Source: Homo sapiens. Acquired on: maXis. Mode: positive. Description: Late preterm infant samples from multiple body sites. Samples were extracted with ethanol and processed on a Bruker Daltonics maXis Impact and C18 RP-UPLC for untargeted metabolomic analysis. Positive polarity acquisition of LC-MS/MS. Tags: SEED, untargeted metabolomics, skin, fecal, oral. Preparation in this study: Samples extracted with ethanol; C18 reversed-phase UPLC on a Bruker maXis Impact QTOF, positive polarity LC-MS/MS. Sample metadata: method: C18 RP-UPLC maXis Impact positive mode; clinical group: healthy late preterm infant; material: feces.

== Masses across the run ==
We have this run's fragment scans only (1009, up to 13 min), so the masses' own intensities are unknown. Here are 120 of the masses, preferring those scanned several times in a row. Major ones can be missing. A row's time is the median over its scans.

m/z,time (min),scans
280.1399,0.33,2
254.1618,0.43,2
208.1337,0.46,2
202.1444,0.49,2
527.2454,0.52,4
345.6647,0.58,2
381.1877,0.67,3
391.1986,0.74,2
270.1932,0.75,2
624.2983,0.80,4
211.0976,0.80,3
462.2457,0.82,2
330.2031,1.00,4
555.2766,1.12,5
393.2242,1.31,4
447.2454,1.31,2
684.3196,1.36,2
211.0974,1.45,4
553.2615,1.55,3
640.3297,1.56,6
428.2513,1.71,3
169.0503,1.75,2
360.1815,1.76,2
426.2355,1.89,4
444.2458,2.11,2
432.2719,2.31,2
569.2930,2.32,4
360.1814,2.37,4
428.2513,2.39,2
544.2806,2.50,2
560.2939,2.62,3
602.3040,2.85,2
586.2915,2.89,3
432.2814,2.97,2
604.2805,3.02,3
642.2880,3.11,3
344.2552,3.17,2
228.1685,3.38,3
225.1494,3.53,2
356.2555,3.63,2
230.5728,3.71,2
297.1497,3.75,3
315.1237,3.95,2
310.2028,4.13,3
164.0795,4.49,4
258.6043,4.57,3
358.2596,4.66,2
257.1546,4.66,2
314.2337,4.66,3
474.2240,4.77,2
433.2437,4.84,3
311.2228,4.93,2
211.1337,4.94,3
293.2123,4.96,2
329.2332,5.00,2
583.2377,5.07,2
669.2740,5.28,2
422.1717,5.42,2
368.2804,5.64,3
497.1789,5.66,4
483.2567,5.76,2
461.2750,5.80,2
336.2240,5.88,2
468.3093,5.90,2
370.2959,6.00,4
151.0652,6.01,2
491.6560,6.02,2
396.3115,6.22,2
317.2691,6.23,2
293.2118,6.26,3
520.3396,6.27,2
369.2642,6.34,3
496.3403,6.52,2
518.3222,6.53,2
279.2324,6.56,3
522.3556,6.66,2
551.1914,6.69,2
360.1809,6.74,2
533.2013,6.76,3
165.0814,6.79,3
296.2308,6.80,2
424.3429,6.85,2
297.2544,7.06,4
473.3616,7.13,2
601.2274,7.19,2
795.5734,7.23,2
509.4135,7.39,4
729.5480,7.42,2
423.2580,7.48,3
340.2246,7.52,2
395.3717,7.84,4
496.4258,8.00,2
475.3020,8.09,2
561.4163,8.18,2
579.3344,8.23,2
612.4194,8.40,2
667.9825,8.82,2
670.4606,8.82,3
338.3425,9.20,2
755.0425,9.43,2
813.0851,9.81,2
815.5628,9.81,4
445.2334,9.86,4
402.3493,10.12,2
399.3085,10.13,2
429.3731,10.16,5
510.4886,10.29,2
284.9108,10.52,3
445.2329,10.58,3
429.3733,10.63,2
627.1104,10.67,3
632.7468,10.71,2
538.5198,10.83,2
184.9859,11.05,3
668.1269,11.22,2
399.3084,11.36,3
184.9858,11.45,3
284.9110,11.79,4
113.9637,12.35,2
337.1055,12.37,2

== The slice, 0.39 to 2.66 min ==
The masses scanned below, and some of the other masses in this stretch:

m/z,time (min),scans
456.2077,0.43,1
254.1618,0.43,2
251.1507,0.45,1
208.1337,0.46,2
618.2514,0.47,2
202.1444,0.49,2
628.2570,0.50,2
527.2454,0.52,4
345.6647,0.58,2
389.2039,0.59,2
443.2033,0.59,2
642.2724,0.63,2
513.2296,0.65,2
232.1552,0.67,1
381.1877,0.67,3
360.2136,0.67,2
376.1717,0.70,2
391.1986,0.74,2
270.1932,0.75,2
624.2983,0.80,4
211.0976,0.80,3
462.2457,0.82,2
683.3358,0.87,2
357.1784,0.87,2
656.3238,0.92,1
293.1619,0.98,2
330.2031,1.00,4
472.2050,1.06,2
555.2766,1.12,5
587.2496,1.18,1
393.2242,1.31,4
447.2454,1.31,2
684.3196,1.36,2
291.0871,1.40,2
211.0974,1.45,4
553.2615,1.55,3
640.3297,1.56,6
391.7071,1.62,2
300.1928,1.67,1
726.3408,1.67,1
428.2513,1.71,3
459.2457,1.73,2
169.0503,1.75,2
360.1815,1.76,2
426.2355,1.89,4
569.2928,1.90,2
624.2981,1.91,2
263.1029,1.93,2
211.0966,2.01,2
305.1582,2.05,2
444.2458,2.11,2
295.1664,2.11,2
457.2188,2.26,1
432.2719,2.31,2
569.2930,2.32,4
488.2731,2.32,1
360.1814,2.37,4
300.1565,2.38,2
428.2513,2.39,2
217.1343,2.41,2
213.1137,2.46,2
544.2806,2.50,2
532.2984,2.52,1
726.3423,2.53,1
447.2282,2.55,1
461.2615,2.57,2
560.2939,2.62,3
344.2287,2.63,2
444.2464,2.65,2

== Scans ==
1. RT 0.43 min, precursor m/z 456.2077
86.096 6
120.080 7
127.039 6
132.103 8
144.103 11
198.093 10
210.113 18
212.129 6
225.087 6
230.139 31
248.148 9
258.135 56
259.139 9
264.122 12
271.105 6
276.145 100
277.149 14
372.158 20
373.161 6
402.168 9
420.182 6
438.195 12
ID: Assigned product ions: 276.145 C12H22NO6+, 258.135 C12H20NO5+, 230.139 C11H20NO4+. Likely formula C18H33NO12 ([M+H]+, ion C18H34NO12+). (p = 0.94).
Chance of each structure for C18H33NO12 [M+H]+:
0.22 CC(C)CC(NCC1(O)OCC(O)C(OC2OC(CO)C(O)C(O)C2O)C1O)C(=O)O
0.13 CC(C)CC(NCC1(O)OC(CO)C(OC2OC(CO)C(O)C(O)C2O)C1O)C(=O)O
0.65 other

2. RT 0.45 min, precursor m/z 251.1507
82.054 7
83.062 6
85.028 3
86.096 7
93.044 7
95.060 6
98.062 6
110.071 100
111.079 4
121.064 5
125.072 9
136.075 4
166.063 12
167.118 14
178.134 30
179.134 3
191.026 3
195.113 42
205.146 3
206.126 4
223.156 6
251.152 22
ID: Tentative composition C12H19N4O2+. (p = 0.72)

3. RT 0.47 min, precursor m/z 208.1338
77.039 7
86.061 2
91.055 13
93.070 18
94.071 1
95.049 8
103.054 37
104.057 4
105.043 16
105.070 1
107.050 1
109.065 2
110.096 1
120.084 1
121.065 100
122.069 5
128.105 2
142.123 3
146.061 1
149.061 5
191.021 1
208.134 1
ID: Level 3: related to the [M+H]+ ion of N-Methyltyramine, CNCCc1ccc(O)cc1, with +C3H4O (+56.0262 Da). Formula C12H17NO2, [M+H]+.

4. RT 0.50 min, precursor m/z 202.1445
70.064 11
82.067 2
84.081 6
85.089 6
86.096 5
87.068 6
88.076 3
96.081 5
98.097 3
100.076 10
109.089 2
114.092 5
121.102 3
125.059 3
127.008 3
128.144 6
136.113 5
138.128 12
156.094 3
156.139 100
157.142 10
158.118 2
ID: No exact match. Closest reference: a known compound, CC(C)CC(NCCCCCC(=O)O)C(=O)O ([M+H]+ 246.1700), shifted by -44.0262 (-C2H4O). Formula C10H19NO3, [M+H]+. The link is tentative.

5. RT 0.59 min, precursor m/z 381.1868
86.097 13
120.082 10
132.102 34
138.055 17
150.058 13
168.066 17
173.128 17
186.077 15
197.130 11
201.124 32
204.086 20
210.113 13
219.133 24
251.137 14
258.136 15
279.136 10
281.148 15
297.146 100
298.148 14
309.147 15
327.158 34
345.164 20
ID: Mass differences fit 2 H2O to 345.164, C6H10O5 to 219.133, C6H12O6 to 201.124. Likely formula C15H28N2O9 ([M+H]+, ion C15H29N2O9+). (p = 0.89) Likely class: Carboxylic acids and derivatives.

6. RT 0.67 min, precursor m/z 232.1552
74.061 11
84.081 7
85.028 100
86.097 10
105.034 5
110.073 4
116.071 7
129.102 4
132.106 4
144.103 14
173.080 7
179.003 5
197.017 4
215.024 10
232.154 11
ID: Fragments are those of a acylcarnitine. Mass fits CAR 4:0, C11H21NO4, as [M+H]+.

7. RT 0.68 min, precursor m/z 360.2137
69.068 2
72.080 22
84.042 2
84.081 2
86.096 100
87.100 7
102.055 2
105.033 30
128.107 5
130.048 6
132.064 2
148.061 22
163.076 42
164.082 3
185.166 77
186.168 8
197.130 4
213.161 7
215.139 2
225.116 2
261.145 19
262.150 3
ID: Likely formula C16H29N3O6 ([M+H]+, ion C16H30N3O6+). (p = 0.99).
Chance of each structure for C16H29N3O6 [M+H]+:
0.12 Val-Leu-Glu, CC(C)CC(NC(=O)C(N)C(C)C)C(=O)NC(CCC(=O)O)C(=O)O
0.88 other

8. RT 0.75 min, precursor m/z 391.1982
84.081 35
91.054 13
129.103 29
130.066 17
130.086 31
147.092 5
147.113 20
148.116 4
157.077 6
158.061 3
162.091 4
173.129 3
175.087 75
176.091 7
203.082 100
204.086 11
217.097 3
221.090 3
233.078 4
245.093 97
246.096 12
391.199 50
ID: Likely formula C19H26N4O5 ([M+H]+, ion C19H27N4O5+). (p = 0.97). Likely class: Carboxylic acids and derivatives.
Chance of each structure for C19H26N4O5 [M+H]+:
0.19 NCCCCC(NC(=O)CC1NC(=O)C(Cc2ccccc2)NC1=O)C(=O)O (in silico)
0.81 other

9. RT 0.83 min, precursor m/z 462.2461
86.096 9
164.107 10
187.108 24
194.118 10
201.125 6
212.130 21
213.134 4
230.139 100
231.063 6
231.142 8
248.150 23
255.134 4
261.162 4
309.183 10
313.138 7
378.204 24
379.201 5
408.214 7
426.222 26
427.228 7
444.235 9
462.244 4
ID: Likely formula C20H35N3O9 ([M+H]+, ion C20H36N3O9+). (p = 0.96). Likely class: Carboxylic acids and derivatives.
Chance of each structure for C20H35N3O9 [M+H]+:
0.09 CCC(C)C(NCC(=O)C(O)C(O)C(O)CO)C(=O)N1CCCC1C(=O)NC(C)C(=O)O (in silico)
0.09 CC(C)CC(NCC(=O)C(O)C(O)C(O)CO)C(=O)N1CCCC1C(=O)NC(C)C(=O)O (in silico)
0.82 other

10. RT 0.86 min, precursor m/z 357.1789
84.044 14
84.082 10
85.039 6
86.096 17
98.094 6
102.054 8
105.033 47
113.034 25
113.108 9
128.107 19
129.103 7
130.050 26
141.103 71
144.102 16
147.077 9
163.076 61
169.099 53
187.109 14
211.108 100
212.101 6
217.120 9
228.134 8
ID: Likely formula C15H24N4O6 ([M+H]+, ion C15H25N4O6+). (p = 0.90). Likely class: Carboxylic acids and derivatives.
Chance of each structure for C15H24N4O6 [M+H]+:
0.15 CC(C)CC1NC(=O)C(CC(=O)NC(CCC(N)=O)C(=O)O)NC1=O (in silico)
0.85 other

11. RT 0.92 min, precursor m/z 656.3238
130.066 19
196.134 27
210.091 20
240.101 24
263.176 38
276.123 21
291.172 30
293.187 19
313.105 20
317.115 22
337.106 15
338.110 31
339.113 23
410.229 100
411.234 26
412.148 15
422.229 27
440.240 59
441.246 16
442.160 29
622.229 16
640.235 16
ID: Low-mass fragments fit 130.066 C9H8N+. Often a marker: 130.066 (indole methylene); isomers are possible.

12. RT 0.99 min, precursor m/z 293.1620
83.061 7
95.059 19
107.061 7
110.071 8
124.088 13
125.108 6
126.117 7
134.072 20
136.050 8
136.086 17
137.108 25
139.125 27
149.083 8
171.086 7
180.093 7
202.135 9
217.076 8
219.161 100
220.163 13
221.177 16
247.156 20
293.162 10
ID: The ion is C14H21N4O3+. (p = 0.99). Likely class: Carboxylic acids and derivatives.
Chance of each structure for C14H20N4O3 [M+H]+:
0.10 CC(C)CC1NC=CN(C(Cc2cnc[nH]2)C(=O)O)C1=O (in silico)
0.90 other

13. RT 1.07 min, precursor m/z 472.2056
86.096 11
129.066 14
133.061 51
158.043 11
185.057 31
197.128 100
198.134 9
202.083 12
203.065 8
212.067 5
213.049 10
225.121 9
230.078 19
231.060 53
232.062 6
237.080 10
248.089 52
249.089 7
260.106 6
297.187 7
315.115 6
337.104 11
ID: Likely formula C19H29N5O9 ([M+H]+, ion C19H30N5O9+). (p = 0.94)

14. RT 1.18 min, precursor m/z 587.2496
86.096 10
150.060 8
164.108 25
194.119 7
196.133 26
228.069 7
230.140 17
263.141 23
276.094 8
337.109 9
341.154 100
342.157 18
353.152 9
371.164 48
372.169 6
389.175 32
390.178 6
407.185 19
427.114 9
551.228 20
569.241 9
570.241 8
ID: Mass differences fit 2 H2O to 551.228, C6H12O6 to 407.185, C12H20O10 to 263.141. Low-mass fragments fit 164.108 C10H14NO+, 86.096 C5H12N+.

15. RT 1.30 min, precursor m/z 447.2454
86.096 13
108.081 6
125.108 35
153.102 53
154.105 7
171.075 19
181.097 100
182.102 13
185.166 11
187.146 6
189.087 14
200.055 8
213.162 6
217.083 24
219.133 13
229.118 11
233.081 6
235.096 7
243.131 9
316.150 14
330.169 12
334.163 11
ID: Tentative composition C19H35N4O8+. The call may need more than this one scan. (p = 0.62)

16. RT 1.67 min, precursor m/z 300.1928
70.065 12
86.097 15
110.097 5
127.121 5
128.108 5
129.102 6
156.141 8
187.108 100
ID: Fragment formulas: 187.108 C8H15N2O3+, 129.102 C6H13N2O+, 128.108 C7H14NO+, 110.097 C7H12N+, 86.097 C5H12N+, 70.065 C4H8N+. Likely formula C14H25N3O4 ([M+H]+, ion C14H26N3O4+). (p = 0.97)

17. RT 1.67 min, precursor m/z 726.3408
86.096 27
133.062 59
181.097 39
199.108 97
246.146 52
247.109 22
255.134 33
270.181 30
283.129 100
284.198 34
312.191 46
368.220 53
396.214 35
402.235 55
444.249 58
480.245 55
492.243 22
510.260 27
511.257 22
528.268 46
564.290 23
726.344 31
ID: Mass differences fit C6H10O5 to 564.290, C12H20O10 to 402.235. Tentative composition C29H52N5O16+. (p = 0.54)

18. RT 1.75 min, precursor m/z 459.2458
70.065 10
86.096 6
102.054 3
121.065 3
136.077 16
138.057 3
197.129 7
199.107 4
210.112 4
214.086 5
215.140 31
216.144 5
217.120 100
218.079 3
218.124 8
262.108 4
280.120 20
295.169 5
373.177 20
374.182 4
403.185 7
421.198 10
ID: Likely formula C20H34N4O8 ([M+H]+, ion C20H35N4O8+). (p = 0.96).
Chance of each structure for C20H34N4O8 [M+H]+:
0.12 CCC(C)C(NC(=O)C(N)CCC(=O)O)C(=O)N1CCCC1C(=O)NC(C(=O)O)C(C)O (in silico)
0.88 other

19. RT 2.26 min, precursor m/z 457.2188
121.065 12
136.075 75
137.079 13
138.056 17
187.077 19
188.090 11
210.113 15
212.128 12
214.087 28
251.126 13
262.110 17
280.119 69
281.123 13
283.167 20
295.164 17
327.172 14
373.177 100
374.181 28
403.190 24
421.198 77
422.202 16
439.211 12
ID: Mass differences fit 2 H2O to 421.198, C6H10O5 to 295.164. Likely formula C21H32N2O9 ([M+H]+, ion C21H33N2O9+). (p = 0.89) Likely class: Carboxylic acids and derivatives.

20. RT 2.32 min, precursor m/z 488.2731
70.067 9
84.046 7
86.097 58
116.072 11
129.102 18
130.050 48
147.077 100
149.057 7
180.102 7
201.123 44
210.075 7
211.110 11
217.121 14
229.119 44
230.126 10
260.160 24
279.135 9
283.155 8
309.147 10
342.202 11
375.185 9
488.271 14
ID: Fragment formulas: 147.077 C5H11N2O3+, 86.097 C5H12N+. Likely formula C21H37N5O8 ([M+H]+, ion C21H38N5O8+). (p = 0.95) Likely class: Polypeptides.

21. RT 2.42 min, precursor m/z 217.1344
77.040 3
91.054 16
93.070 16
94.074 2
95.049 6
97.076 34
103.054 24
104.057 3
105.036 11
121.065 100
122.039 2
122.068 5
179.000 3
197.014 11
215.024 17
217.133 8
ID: The ion is C13H17N2O+. (p = 0.99)

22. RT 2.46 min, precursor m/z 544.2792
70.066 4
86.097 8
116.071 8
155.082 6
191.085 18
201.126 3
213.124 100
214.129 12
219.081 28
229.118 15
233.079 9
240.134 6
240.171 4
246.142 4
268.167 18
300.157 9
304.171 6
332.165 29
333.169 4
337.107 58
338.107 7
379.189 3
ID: Low-mass fragments fit 116.071 C5H10NO2+, 86.097 C5H12N+.

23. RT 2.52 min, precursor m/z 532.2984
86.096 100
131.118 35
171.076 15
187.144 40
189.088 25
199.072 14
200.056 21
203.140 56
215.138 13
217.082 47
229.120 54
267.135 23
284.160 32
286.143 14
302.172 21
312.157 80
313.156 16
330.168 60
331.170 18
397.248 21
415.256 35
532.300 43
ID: Likely formula C23H41N5O9 ([M+H]+, ion C23H42N5O9+). (p = 1.00) Likely class: Carboxylic acids and derivatives.

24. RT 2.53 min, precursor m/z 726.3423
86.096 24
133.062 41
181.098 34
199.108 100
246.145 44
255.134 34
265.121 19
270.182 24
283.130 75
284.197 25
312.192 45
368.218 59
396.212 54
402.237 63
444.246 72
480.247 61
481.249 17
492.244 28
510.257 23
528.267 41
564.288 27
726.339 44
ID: Mass differences fit C6H10O5 to 564.288, C12H20O10 to 402.237. Tentative composition C29H52N5O16+. (p = 0.54)

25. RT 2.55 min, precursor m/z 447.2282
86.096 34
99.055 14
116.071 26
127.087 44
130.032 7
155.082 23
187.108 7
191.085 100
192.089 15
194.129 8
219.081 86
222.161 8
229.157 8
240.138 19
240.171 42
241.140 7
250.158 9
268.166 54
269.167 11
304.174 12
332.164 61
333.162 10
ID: Fragments: 332.164 C14H26N3O4S+, 268.166 C13H22N3O3+, 127.087 C6H11N2O+. Likely formula C19H34N4O6S ([M+H]+, ion C19H35N4O6S+). (p = 0.98) Likely class: Polypeptides.

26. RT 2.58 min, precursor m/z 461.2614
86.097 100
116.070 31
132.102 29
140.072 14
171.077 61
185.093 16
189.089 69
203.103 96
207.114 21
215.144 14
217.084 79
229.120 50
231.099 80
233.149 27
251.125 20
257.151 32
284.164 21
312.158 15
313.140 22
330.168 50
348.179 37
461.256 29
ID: Likely formula C20H36N4O8 ([M+H]+, ion C20H37N4O8+). (p = 0.97) Likely class: Polypeptides.

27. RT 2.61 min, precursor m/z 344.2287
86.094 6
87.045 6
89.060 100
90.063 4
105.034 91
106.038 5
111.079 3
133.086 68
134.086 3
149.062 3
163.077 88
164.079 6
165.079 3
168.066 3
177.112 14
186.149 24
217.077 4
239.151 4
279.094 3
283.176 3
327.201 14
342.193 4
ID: The ion is C14H34NO8+. (p = 0.99) Likely class: Organooxygen compounds.

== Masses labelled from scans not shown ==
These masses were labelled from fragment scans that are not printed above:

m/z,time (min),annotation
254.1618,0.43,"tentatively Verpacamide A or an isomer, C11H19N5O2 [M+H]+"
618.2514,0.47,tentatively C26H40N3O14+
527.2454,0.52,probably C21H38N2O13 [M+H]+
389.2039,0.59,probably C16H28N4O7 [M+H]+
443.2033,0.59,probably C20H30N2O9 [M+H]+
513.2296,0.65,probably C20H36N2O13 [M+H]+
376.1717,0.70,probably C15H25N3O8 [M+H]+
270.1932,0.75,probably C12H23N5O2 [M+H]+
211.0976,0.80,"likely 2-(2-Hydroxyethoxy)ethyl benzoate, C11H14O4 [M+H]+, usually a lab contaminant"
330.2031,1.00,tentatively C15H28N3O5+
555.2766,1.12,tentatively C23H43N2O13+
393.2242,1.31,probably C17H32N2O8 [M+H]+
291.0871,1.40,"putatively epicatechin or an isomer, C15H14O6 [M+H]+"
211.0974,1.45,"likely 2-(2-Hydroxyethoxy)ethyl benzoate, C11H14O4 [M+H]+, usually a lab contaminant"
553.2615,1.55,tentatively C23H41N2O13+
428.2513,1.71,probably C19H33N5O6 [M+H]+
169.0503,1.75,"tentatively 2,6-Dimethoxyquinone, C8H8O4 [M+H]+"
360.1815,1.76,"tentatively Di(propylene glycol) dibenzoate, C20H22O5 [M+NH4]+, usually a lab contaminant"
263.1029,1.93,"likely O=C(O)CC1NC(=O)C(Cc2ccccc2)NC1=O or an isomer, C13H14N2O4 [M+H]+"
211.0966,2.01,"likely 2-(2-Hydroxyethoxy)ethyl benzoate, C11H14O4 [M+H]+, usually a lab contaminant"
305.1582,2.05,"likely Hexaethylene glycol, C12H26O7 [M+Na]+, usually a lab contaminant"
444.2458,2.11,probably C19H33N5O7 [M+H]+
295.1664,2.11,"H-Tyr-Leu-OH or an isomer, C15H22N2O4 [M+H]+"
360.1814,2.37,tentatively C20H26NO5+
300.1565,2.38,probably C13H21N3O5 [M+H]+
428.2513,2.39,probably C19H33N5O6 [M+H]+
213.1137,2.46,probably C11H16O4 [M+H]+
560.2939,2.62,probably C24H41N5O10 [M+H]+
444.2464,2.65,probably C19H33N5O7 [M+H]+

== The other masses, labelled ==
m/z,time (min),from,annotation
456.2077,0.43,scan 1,probably C18H33NO12 [M+H]+
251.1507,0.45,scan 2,tentatively C12H19N4O2+
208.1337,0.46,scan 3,probably C12H17NO2 [M+H]+
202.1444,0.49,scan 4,probably C10H19NO3 [M+H]+
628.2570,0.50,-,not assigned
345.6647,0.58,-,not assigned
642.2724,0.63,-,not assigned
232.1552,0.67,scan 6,"CAR 4:0, C11H21NO4 [M+H]+"
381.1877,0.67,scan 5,probably C15H28N2O9 [M+H]+
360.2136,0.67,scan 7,probably C16H29N3O6 [M+H]+
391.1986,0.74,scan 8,probably C19H26N4O5 [M+H]+
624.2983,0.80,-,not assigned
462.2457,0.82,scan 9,probably C20H35N3O9 [M+H]+
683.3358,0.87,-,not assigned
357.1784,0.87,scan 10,probably C15H24N4O6 [M+H]+
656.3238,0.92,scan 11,not assigned
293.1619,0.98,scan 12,C14H21N4O3+
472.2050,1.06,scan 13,probably C19H29N5O9 [M+H]+
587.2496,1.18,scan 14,not assigned
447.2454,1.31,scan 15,tentatively C19H35N4O8+
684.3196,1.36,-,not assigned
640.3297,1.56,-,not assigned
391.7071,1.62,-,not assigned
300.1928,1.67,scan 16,probably C14H25N3O4 [M+H]+
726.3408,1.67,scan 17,tentatively C29H52N5O16+
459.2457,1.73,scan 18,probably C20H34N4O8 [M+H]+
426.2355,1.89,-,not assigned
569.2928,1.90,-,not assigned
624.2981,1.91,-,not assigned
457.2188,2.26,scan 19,probably C21H32N2O9 [M+H]+
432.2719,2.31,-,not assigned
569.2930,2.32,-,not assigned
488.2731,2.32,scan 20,probably C21H37N5O8 [M+H]+
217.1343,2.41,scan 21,C13H17N2O+
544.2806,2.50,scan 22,not assigned
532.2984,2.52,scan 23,probably C23H41N5O9 [M+H]+
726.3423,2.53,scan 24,tentatively C29H52N5O16+
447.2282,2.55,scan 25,probably C19H34N4O6S [M+H]+
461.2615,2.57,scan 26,probably C20H36N4O8 [M+H]+
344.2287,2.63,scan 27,C14H34NO8+